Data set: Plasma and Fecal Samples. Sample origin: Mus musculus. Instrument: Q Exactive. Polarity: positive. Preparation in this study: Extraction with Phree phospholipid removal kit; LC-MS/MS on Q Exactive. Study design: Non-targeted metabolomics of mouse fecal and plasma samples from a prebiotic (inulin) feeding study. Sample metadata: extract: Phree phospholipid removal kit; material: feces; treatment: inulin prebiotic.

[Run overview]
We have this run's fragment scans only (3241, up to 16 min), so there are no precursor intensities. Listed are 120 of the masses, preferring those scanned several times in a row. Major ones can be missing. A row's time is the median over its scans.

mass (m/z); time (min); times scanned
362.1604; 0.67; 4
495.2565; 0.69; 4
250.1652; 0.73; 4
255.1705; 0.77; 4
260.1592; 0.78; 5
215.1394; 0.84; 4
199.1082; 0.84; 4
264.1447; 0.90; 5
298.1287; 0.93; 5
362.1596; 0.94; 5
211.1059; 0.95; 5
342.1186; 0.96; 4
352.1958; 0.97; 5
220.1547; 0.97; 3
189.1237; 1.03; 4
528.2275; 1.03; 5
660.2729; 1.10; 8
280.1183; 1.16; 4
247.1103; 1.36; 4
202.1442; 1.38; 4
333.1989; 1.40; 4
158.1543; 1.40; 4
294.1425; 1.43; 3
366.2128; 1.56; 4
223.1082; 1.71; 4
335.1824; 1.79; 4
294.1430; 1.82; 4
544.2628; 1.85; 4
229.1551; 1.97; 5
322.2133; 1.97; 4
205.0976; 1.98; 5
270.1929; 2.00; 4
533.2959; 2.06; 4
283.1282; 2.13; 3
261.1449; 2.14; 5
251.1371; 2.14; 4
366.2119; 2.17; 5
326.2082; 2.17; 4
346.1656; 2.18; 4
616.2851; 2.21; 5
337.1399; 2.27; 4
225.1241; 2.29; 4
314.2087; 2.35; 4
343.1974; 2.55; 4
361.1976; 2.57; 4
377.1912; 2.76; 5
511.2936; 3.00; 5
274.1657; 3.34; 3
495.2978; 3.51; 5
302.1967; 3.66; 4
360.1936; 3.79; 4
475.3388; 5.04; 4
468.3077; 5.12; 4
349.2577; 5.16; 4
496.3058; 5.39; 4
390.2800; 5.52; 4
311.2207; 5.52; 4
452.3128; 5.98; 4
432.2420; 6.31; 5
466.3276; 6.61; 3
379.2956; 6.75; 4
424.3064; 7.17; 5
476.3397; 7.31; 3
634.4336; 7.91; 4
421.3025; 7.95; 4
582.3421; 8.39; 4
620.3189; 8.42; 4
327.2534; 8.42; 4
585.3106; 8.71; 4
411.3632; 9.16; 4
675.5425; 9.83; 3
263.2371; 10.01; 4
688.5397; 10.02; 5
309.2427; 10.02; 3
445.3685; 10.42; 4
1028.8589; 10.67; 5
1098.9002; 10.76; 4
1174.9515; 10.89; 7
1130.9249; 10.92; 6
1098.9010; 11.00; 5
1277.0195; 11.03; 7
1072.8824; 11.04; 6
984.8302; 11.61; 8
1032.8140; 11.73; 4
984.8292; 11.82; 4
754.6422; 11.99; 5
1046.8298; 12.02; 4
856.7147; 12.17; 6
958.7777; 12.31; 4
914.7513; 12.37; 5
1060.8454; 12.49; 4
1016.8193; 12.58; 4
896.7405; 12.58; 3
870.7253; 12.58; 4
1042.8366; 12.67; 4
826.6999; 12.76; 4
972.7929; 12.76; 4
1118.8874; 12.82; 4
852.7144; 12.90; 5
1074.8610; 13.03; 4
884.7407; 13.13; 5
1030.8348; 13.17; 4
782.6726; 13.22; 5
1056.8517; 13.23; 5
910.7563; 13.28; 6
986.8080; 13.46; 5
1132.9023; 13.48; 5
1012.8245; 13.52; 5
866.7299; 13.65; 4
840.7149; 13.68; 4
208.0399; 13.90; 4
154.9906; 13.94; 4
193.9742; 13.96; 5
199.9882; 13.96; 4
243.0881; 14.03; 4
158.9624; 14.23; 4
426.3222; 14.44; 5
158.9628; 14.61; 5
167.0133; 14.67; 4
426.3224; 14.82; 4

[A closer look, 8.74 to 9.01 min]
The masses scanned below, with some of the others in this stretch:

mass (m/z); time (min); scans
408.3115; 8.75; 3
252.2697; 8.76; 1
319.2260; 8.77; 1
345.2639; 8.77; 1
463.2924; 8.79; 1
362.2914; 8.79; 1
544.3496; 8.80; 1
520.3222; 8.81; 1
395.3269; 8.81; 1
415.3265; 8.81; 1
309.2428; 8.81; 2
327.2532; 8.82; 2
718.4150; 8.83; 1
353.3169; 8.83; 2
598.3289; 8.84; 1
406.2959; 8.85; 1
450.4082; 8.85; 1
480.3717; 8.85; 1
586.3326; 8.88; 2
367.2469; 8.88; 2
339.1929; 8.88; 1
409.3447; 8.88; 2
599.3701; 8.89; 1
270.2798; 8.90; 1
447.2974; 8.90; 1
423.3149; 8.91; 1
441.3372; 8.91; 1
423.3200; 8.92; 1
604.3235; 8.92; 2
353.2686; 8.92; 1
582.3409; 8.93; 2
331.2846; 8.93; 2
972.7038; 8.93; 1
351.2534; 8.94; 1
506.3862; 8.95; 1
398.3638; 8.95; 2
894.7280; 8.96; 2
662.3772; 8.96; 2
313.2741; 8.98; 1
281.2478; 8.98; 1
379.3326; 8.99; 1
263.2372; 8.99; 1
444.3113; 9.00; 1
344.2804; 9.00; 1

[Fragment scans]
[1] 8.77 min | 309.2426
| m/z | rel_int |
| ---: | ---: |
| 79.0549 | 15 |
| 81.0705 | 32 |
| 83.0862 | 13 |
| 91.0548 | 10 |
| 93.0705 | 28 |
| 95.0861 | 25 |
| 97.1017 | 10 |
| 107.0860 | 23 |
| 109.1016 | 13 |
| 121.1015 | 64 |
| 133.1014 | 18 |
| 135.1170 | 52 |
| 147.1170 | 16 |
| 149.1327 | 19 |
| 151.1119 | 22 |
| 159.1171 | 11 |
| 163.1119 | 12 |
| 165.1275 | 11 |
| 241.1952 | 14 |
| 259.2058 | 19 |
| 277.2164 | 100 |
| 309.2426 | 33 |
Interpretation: The ion is C19H33O3+.
Fragment ions:
- m/z 79.0549 C6H7+
- m/z 81.0705 C6H9+
- m/z 83.0862 C6H11+
- m/z 91.0548 C7H7+
- m/z 93.0705 C7H9+
- m/z 95.0861 C7H11+
- m/z 97.1017 C7H13+
- m/z 107.0860 C8H11+
- m/z 109.1016 C8H13+
- m/z 121.1015 C9H13+
- m/z 133.1014 C10H13+
- m/z 135.1170 C10H15+
- m/z 147.1170 C11H15+
- m/z 149.1327 C11H17+
- m/z 151.1119 C10H15O+
- m/z 159.1171 C12H15+
- m/z 163.1119 C11H15O+
- m/z 165.1275 C11H17O+
- m/z 241.1952 C18H25+
- m/z 259.2058 C18H27O+
- m/z 277.2164 C18H29O2+ (loss of CH4O)
- m/z 309.2426 C19H33O3+ (precursor)

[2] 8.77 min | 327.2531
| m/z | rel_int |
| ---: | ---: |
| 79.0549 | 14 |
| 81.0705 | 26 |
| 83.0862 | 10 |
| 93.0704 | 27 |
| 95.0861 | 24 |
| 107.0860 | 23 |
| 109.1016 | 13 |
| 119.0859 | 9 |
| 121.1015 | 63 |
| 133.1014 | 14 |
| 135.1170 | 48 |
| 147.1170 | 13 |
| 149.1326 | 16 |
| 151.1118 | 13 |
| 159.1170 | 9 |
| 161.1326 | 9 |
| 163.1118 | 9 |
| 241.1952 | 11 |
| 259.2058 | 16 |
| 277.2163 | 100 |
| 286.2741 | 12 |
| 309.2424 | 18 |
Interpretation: Likely formula C19H34O4 ([M+H]+, ion C19H35O4+).
Fragment ions:
- m/z 79.0549 C6H7+
- m/z 81.0705 C6H9+
- m/z 83.0862 C6H11+
- m/z 93.0704 C7H9+
- m/z 95.0861 C7H11+
- m/z 107.0860 C8H11+
- m/z 109.1016 C8H13+
- m/z 119.0859 C9H11+
- m/z 121.1015 C9H13+
- m/z 133.1014 C10H13+
- m/z 135.1170 C10H15+
- m/z 147.1170 C11H15+
- m/z 149.1326 C11H17+
- m/z 151.1118 C10H15O+
- m/z 159.1170 C12H15+
- m/z 161.1326 C12H17+
- m/z 163.1118 C11H15O+
- m/z 241.1952 C18H25+
- m/z 259.2058 C18H27O+
- m/z 277.2163 C18H29O2+
- m/z 309.2424 C19H33O3+ (loss of H2O)

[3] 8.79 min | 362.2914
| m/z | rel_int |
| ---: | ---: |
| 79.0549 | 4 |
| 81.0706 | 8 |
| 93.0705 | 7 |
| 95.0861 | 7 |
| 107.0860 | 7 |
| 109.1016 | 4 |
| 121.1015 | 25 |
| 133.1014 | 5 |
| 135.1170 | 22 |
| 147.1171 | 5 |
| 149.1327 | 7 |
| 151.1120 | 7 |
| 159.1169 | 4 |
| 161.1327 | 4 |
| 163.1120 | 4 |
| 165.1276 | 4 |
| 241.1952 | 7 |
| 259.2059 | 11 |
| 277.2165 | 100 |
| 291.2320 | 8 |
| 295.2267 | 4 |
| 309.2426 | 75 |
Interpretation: A weak lead: FA 18:1;O3 methyl ester, C19H36O5, [M+NH4]+.
Fragment ions:
- m/z 81.0706 C6H9+
- m/z 93.0705 C7H9+
- m/z 95.0861 C7H11+
- m/z 107.0860 C8H11+
- m/z 109.1016 C8H13+
- m/z 121.1015 C9H13+
- m/z 133.1014 C10H13+
- m/z 135.1170 C10H15+
- m/z 147.1171 C11H15+
- m/z 149.1327 C11H17+
- m/z 151.1120 C10H15O+
- m/z 159.1169 C12H15+
- m/z 161.1327 C12H17+
- m/z 163.1120 C11H15O+
- m/z 259.2059 C18H27O+
- m/z 277.2165 C18H29O2+
- m/z 291.2320 C19H31O2+
- m/z 309.2426 C19H33O3+ (loss of 2 H2O + NH3)

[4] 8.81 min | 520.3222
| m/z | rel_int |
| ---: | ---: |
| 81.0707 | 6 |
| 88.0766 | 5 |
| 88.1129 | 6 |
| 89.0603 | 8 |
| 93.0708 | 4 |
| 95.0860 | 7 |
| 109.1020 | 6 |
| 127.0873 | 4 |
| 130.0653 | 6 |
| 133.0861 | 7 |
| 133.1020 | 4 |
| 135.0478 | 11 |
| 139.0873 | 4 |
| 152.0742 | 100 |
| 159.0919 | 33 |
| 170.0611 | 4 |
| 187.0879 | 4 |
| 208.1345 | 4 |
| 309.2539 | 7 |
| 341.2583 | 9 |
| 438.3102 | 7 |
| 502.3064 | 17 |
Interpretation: Fragments with one fitting formula: 159.0919 C10H11N2+, 133.0861 C6H13O3+, 130.0653 C9H8N+, 109.1020 C8H13+, 95.0860 C7H11+, 89.0603 C4H9O2+, 88.1129 C5H14N+, 88.0766 C4H10NO+, 81.0707 C6H9+. Often a marker: 159.0919 (tryptophan immonium); isomers are possible. No confident formula. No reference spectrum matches.

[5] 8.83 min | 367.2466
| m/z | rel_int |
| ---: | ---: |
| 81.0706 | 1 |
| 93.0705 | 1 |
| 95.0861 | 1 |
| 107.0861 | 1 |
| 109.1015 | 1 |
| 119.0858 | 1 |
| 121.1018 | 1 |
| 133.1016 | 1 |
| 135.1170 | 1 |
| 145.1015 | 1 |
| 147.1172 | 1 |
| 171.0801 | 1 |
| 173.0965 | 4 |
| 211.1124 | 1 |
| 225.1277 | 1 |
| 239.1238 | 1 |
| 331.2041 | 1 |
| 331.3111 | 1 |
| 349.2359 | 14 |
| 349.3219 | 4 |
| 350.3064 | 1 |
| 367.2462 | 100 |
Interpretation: Tentatively bempedoic acid, CC(C)(CCCCCC(O)CCCCCC(C)(C)C(=O)O)C(=O)O or a related isomer (C19H36O5, [M+Na]+). Class: Fatty Acyls.
Fragment ions:
- m/z 81.0706 C6H9+
- m/z 93.0705 C7H9+
- m/z 95.0861 C7H11+
- m/z 107.0861 C8H11+
- m/z 109.1015 C8H13+
- m/z 119.0858 C9H11+
- m/z 121.1018 C9H13+
- m/z 135.1170 C10H15+
- m/z 145.1015 C11H13+
- m/z 173.0965 C12H13O+
- m/z 349.2359 C19H34NaO4+ (loss of H2O)
- m/z 367.2462 C19H36NaO5+ (precursor)

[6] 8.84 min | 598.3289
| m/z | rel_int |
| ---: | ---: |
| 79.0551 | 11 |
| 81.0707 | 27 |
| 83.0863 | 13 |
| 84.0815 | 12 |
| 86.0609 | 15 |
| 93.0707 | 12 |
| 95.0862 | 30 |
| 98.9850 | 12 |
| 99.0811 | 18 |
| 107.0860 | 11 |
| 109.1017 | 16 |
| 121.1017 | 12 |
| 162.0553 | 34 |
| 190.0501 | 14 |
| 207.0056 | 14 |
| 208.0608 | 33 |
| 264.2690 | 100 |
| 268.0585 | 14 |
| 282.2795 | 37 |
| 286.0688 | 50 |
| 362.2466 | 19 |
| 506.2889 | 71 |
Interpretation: Fragments with one fitting formula: 121.1017 C9H13+, 109.1017 C8H13+, 107.0860 C8H11+, 99.0811 C6H11O+, 95.0862 C7H11+, 93.0707 C7H9+, 86.0609 C4H8NO+, 84.0815 C5H10N+, 83.0863 C6H11+, 81.0707 C6H9+, 79.0551 C6H7+. No confident formula. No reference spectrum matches.

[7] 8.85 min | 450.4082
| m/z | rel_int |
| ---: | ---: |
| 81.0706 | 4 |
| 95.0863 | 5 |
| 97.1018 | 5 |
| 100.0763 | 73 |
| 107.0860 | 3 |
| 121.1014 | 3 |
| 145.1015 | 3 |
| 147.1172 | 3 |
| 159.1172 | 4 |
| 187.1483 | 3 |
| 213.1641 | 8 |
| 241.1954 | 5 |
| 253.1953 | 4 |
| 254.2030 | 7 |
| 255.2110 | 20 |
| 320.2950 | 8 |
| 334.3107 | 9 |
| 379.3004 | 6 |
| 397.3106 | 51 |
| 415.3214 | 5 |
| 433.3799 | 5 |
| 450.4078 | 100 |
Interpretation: Likely formula C27H51N3O2 ([M+H]+, ion C27H52N3O2+).
Fragment ions:
- m/z 81.0706 C6H9+
- m/z 95.0863 C7H11+
- m/z 97.1018 C7H13+
- m/z 100.0763 C5H10NO+
- m/z 107.0860 C8H11+
- m/z 121.1014 C9H13+
- m/z 145.1015 C11H13+
- m/z 147.1172 C11H15+
- m/z 159.1172 C12H15+
- m/z 187.1483 C14H19+
- m/z 213.1641 C16H21+
- m/z 241.1954 C18H25+
- m/z 320.2950 C21H38NO+
- m/z 334.3107 C22H40NO+
- m/z 433.3799 C27H49N2O2+ (loss of NH3)
- m/z 450.4078 C27H52N3O2+ (precursor)
Possible structures for C27H51N3O2 [M+H]+ (probability):
- CCCCCC=CCC=CCCCCCCCC(=O)NCCCCNCCCNC(C)=O (in silico): 0.08
- none of these: 0.92

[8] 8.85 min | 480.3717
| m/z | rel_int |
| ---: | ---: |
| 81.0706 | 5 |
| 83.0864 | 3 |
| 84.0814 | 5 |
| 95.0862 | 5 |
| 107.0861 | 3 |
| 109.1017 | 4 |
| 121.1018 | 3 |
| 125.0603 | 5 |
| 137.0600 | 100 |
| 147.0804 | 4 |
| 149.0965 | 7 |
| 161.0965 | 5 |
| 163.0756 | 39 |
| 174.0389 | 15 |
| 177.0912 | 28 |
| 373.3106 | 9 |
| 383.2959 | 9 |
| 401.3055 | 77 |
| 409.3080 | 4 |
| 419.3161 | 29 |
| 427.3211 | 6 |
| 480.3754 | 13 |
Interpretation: Fragments with one fitting formula: 149.0965 C10H13O+, 95.0862 C7H11+, 81.0706 C6H9+. No confident formula. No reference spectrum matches.

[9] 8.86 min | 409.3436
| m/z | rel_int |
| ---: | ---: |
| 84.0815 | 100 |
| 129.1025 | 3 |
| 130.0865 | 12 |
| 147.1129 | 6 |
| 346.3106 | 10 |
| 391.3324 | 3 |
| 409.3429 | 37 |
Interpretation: Likely formula C24H44N2O3 ([M+H]+, ion C24H45N2O3+).
Fragment ions:
- m/z 84.0815 C5H10N+
- m/z 130.0865 C6H12NO2+
- m/z 147.1129 C6H15N2O2+
- m/z 346.3106 C23H40NO+ (loss of CH5NO2)
- m/z 409.3429 C24H45N2O3+ (precursor)

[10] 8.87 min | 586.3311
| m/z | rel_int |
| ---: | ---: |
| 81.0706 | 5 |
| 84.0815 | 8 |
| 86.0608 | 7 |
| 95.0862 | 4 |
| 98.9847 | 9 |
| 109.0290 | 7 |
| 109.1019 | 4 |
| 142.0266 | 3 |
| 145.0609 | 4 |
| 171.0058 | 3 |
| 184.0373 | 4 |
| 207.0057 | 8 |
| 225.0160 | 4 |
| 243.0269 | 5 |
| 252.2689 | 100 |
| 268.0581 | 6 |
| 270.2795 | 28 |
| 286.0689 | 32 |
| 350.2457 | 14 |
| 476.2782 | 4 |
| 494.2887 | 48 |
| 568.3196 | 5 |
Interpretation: Fragments with one fitting formula: 109.0290 C6H5O2+, 86.0608 C4H8NO+, 84.0815 C5H10N+. No confident formula. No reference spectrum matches.

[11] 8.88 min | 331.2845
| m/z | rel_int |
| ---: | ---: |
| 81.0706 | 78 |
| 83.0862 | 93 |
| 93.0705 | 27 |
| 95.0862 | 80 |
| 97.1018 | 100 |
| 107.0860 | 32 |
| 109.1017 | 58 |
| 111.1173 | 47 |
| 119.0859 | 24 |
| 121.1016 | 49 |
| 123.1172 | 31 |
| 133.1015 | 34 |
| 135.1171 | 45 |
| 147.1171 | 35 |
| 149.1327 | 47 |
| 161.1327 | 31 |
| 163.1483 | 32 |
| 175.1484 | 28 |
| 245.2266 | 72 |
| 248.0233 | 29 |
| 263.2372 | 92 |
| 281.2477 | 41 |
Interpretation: Likely formula C19H38O4 ([M+H]+, ion C19H39O4+).
Fragment ions:
- m/z 81.0706 C6H9+
- m/z 83.0862 C6H11+
- m/z 93.0705 C7H9+
- m/z 95.0862 C7H11+
- m/z 97.1018 C7H13+
- m/z 107.0860 C8H11+
- m/z 109.1017 C8H13+
- m/z 111.1173 C8H15+
- m/z 119.0859 C9H11+
- m/z 121.1016 C9H13+
- m/z 123.1172 C9H15+
- m/z 133.1015 C10H13+
- m/z 135.1171 C10H15+
- m/z 147.1171 C11H15+
- m/z 149.1327 C11H17+
- m/z 161.1327 C12H17+
- m/z 163.1483 C12H19+
- m/z 175.1484 C13H19+
- m/z 245.2266 C18H29+
- m/z 263.2372 C18H31O+
- m/z 281.2477 C18H33O2+
Possible structures for C19H38O4 [M+H]+ (probability):
- methyl 10,18-dihydroxyoctadecanoate, COC(=O)CCCCCCCCC(O)CCCCCCCCO: 0.17
- methyl 9,18-dihydroxyoctadecanoate, COC(=O)CCCCCCCC(O)CCCCCCCCCO: 0.16
- methyl 9,10-dihydroxyoctadecanoate, CCCCCCCCC(O)C(O)CCCCCCCC(=O)OC: 0.06
- none of these: 0.61

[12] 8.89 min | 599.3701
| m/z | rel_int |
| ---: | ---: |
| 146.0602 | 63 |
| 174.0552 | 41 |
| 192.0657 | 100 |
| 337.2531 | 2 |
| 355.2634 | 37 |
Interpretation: Likely formula C34H47NO7 ([M+NH4]+, ion C34H51N2O7+).
Fragment ions:
- m/z 146.0602 C9H8NO+
- m/z 174.0552 C10H8NO2+
- m/z 192.0657 C10H10NO3+
- m/z 355.2634 C24H35O2+
Possible structures for C34H47NO7 [M+NH4]+ (probability):
- CC(CCC(=O)O)C1CCC2C3C(O)CC4CC(OC(=O)CC5C(=O)Nc6ccccc65)CCC4(C)C3CC(O)C12C (in silico): 0.15
- none of these: 0.85

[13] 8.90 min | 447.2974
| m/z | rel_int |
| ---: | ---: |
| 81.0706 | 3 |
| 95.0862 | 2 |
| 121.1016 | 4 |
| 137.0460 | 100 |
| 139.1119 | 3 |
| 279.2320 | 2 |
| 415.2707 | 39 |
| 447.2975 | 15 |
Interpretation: Precursor loses CH4O to 415.2707. Fragments with one fitting formula: 137.0460 C5H5N4O+. Ranked ion formulas (unconfirmed): C24H39N4O4+ 0.39. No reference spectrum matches.

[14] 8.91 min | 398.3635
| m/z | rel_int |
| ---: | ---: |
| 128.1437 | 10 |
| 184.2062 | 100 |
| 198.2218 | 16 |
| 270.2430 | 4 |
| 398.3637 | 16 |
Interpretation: Tentative composition C24H48NO3+.
Fragment ions:
- m/z 128.1437 C8H18N+
- m/z 184.2062 C12H26N+
- m/z 198.2218 C13H28N+
- m/z 270.2430 C16H32NO2+
- m/z 398.3637 C24H48NO3+ (precursor)

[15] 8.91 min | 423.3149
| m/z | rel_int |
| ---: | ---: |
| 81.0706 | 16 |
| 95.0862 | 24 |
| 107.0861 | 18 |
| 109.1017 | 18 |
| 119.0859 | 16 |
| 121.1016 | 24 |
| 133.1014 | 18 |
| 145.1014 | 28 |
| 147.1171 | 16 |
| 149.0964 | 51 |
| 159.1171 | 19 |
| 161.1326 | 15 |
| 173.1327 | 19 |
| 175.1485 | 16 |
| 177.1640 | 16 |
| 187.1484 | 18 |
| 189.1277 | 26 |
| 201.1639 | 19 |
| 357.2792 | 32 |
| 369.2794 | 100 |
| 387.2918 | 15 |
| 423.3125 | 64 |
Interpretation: Fragments with one fitting formula: 173.1327 C13H17+, 161.1326 C12H17+, 159.1171 C12H15+, 149.0964 C10H13O+, 147.1171 C11H15+, 145.1014 C11H13+, 133.1014 C10H13+, 121.1016 C9H13+, 119.0859 C9H11+, 109.1017 C8H13+, 107.0861 C8H11+, 95.0862 C7H11+, 81.0706 C6H9+. No confident formula. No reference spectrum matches.

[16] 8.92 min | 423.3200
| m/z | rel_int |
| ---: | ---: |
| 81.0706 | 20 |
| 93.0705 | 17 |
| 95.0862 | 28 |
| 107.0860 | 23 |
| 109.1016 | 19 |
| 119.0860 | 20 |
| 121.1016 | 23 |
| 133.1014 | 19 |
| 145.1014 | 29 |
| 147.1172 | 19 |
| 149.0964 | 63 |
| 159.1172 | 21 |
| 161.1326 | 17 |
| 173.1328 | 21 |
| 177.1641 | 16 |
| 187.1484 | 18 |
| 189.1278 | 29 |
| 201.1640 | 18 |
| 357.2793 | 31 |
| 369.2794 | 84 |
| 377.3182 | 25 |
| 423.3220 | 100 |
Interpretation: Fragments with one fitting formula: 173.1328 C13H17+, 161.1326 C12H17+, 159.1172 C12H15+, 149.0964 C10H13O+, 147.1172 C11H15+, 145.1014 C11H13+, 133.1014 C10H13+, 121.1016 C9H13+, 119.0860 C9H11+, 109.1016 C8H13+, 107.0860 C8H11+, 95.0862 C7H11+, 93.0705 C7H9+, 81.0706 C6H9+. No confident formula. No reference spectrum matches.

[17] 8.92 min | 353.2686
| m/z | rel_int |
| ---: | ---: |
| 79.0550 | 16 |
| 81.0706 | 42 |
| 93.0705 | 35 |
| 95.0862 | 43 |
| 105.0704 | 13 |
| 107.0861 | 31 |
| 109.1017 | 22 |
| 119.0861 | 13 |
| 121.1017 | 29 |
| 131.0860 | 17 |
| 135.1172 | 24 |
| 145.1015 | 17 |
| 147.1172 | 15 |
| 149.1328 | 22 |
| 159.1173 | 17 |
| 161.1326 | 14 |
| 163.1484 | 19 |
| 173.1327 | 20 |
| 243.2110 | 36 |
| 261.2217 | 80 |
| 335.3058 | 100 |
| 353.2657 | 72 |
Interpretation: Fragments with one fitting formula: 163.1484 C12H19+, 161.1326 C12H17+, 149.1328 C11H17+, 147.1172 C11H15+, 145.1015 C11H13+, 135.1172 C10H15+, 131.0860 C10H11+, 121.1017 C9H13+, 119.0861 C9H11+, 109.1017 C8H13+, 107.0861 C8H11+, 105.0704 C8H9+, 95.0862 C7H11+, 93.0705 C7H9+, 81.0706 C6H9+, 79.0550 C6H7+. No confident formula. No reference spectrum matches.

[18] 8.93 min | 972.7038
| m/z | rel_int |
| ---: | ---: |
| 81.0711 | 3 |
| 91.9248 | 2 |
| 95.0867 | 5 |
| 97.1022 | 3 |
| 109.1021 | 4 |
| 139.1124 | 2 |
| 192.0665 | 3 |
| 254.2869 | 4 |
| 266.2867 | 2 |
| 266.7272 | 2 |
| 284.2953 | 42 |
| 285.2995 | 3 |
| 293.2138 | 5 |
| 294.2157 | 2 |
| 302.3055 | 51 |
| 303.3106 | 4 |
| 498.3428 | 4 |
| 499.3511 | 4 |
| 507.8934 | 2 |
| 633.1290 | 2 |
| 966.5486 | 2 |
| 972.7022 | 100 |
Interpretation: Fragments with one fitting formula: 109.1021 C8H13+, 97.1022 C7H13+. No confident formula. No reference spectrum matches.

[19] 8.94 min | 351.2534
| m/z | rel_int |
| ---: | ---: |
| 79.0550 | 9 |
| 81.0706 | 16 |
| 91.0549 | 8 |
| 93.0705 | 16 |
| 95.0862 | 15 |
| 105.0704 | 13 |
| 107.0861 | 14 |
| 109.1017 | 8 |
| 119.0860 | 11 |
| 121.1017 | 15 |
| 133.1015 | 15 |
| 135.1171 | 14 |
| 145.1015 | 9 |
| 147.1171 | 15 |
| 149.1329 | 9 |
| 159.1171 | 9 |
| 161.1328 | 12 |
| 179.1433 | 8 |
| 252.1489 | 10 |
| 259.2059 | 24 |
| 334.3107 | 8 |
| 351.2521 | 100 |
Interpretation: A weak lead: MG 18:4, C21H34O4, [M+H]+.
Fragment ions:
- m/z 79.0550 C6H7+
- m/z 81.0706 C6H9+
- m/z 91.0549 C7H7+
- m/z 93.0705 C7H9+
- m/z 95.0862 C7H11+
- m/z 105.0704 C8H9+
- m/z 107.0861 C8H11+
- m/z 109.1017 C8H13+
- m/z 119.0860 C9H11+
- m/z 121.1017 C9H13+
- m/z 133.1015 C10H13+
- m/z 135.1171 C10H15+
- m/z 145.1015 C11H13+
- m/z 147.1171 C11H15+
- m/z 149.1329 C11H17+
- m/z 159.1171 C12H15+
- m/z 161.1328 C12H17+
- m/z 179.1433 C12H19O+
- m/z 259.2059 C18H27O+ (loss of C3H8O3)
- m/z 351.2521 C21H35O4+ (precursor)

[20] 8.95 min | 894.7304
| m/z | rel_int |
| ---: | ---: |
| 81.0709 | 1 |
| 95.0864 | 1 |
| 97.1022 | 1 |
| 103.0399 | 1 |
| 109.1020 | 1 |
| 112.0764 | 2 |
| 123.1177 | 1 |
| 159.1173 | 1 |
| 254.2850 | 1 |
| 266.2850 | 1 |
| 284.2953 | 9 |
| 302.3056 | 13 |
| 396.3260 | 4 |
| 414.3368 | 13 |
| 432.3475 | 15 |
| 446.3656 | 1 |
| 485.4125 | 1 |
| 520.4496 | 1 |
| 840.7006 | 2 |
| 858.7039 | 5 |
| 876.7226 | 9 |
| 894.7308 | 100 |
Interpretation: Precursor loses H2O to 876.7226, 3 H2O to 840.7006. Fragments with one fitting formula: 112.0764 C6H10NO+, 109.1020 C8H13+, 103.0399 C4H7O3+, 95.0864 C7H11+. No confident formula. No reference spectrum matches.

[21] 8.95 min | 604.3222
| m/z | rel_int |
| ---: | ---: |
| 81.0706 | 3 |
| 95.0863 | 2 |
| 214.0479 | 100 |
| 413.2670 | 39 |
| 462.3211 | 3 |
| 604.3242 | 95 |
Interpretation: Comes out with scan 12, and the two masses fit one molecule, C34H47NO7, as [M+NH4]+ there and [M+Na]+ here. That would make the ion C34H47NNaO7+.
Fragment ions:
- m/z 214.0479 C10H9NNaO3+
- m/z 413.2670 C24H38NaO4+
- m/z 604.3242 C34H47NNaO7+ (precursor)
Possible structures for C34H47NO7 [M+Na]+ (probability):
- CC(CCC(=O)O)C1CCC2C3C(O)CC4CC(OC(=O)CC5C(=O)Nc6ccccc65)CCC4(C)C3CC(O)C12C (in silico): 0.11
- none of these: 0.89

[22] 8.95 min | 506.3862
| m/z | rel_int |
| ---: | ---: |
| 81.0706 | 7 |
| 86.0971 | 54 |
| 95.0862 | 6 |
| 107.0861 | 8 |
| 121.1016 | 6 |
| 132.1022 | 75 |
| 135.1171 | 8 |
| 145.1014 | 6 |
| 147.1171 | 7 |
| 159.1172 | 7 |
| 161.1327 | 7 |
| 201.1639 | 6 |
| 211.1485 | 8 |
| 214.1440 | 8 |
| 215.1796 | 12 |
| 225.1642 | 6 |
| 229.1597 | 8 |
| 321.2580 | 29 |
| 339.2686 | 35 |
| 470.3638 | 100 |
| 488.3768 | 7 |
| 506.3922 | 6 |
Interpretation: [M+H]+ of C30H51NO5; probably leucinodeoxycholic acid, CC(C)CC(NC(=O)CCC(C)C1CCC2C3CCC4CC(O)CCC4(C)C3CC(O)C12C)C(=O)O or a near isomer.
Fragment ions:
- m/z 81.0706 C6H9+
- m/z 86.0971 C5H12N+
- m/z 95.0862 C7H11+
- m/z 107.0861 C8H11+
- m/z 121.1016 C9H13+
- m/z 132.1022 C6H14NO2+
- m/z 135.1171 C10H15+
- m/z 145.1014 C11H13+
- m/z 147.1171 C11H15+
- m/z 159.1172 C12H15+
- m/z 161.1327 C12H17+
- m/z 201.1639 C15H21+
- m/z 211.1485 C16H19+
- m/z 214.1440 C11H20NO3+
- m/z 215.1796 C16H23+
- m/z 225.1642 C17H21+
- m/z 229.1597 C16H21O+
- m/z 470.3638 C30H48NO3+ (loss of 2 H2O)
- m/z 488.3768 C30H50NO4+ (loss of H2O)

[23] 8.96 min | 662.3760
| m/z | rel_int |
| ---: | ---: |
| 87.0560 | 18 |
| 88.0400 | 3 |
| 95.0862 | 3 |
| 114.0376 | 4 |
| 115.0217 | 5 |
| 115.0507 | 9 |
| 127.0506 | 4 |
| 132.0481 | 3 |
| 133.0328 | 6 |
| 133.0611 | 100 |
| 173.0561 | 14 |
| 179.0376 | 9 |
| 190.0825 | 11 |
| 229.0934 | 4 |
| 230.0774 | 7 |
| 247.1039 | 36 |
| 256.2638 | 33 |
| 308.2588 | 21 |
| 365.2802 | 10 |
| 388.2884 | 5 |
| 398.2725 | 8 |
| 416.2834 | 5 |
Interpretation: Fragments with one fitting formula: 173.0561 C6H9N2O4+, 115.0507 C4H7N2O2+, 87.0560 C3H7N2O+. No confident formula. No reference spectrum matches.

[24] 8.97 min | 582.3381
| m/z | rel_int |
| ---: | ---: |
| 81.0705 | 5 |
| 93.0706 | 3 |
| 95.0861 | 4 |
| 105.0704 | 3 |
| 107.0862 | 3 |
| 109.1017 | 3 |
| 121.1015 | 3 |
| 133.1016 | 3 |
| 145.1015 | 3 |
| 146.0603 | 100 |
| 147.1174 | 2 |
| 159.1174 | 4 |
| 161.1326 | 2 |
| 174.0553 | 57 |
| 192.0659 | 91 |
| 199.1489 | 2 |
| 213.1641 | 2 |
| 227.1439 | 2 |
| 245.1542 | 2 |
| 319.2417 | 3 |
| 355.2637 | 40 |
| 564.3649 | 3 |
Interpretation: Fragments with one fitting formula: 81.0705 C6H9+. Ranked ion formulas (unconfirmed): C29H48N3O9+ 0.20. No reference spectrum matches.

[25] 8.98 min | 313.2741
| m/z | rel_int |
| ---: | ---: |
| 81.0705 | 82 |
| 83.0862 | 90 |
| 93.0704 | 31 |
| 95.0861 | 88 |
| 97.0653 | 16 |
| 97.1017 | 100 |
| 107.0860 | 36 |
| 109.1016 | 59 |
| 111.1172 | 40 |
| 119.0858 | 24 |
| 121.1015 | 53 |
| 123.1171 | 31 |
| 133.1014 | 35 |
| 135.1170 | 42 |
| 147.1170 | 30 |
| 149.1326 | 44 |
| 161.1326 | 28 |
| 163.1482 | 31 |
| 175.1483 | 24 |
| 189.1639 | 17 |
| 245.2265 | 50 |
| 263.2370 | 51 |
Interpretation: Elutes with scan 11, and together they fit one molecule, C19H38O4, as [M+H]+ there and [M+H-H2O]+ here. The ion is then C19H37O3+.
Fragment ions:
- m/z 81.0705 C6H9+
- m/z 83.0862 C6H11+
- m/z 93.0704 C7H9+
- m/z 95.0861 C7H11+
- m/z 97.0653 C6H9O+
- m/z 97.1017 C7H13+
- m/z 107.0860 C8H11+
- m/z 109.1016 C8H13+
- m/z 111.1172 C8H15+
- m/z 119.0858 C9H11+
- m/z 121.1015 C9H13+
- m/z 123.1171 C9H15+
- m/z 133.1014 C10H13+
- m/z 135.1170 C10H15+
- m/z 147.1170 C11H15+
- m/z 149.1326 C11H17+
- m/z 161.1326 C12H17+
- m/z 163.1482 C12H19+
- m/z 245.2265 C18H29+
- m/z 263.2370 C18H31O+

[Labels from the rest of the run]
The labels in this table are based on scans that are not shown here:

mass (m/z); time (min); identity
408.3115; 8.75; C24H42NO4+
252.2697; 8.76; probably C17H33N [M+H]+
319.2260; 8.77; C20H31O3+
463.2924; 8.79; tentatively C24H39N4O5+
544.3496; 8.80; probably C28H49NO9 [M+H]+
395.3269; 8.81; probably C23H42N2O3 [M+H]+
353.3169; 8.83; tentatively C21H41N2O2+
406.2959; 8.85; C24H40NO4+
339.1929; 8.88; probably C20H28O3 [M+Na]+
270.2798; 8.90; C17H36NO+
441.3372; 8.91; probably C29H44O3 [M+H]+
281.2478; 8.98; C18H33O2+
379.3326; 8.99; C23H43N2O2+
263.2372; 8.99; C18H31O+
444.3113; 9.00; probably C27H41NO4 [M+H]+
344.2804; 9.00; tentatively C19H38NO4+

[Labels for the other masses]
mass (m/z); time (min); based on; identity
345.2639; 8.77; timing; probably [M+H]+ of the molecule that gives 362.2914 (tentatively FA 18:1;O3 methyl ester)
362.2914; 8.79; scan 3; tentatively FA 18:1;O3 methyl ester, C19H36O5 [M+NH4]+
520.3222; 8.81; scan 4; not assigned
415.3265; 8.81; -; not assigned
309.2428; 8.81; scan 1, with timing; probably [M+H-2H2O]+ of the molecule that gives 362.2914 (tentatively FA 18:1;O3 methyl ester)
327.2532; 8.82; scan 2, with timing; probably [M+H-H2O]+ of the molecule that gives 362.2914 (tentatively FA 18:1;O3 methyl ester)
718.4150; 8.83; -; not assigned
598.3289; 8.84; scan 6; not assigned
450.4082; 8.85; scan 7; probably C27H51N3O2 [M+H]+
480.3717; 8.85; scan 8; not assigned
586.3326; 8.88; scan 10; not assigned
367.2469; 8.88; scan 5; tentatively bempedoic acid or an isomer, C19H36O5 [M+Na]+
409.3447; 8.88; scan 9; probably C24H44N2O3 [M+H]+
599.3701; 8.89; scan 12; probably C34H47NO7 [M+NH4]+
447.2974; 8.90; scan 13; not assigned
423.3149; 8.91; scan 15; not assigned
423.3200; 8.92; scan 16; not assigned
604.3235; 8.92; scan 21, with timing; probably [M+Na]+ of the molecule that gives 599.3701 (C34H47NO7)
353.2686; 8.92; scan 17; not assigned
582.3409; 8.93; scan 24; not assigned
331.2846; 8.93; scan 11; probably C19H38O4 [M+H]+
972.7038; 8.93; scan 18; not assigned
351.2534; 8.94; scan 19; tentatively MG 18:4, C21H34O4 [M+H]+
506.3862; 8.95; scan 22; likely leucinodeoxycholic acid or an isomer, C30H51NO5 [M+H]+
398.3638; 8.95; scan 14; tentatively C24H48NO3+
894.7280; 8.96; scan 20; not assigned
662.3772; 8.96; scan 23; not assigned
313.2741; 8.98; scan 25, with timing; probably [M+H-H2O]+ of the molecule that gives 331.2846 (C19H38O4)

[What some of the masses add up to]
- At 8.79 min, 4 masses probably come from one molecule, tentatively FA 18:1;O3 methyl ester (C19H36O5): 362.2914 [M+NH4]+, 345.2639 [M+H]+, 327.2532 [M+H-H2O]+ and 309.2428 [M+H-2H2O]+.
- At 8.89 min, 2 masses probably come from one molecule, C34H47NO7: 599.3701 [M+NH4]+ and 604.3235 [M+Na]+.
- At 8.93 min, 2 masses probably come from one molecule, C19H38O4: 331.2846 [M+H]+ and 313.2741 [M+H-H2O]+.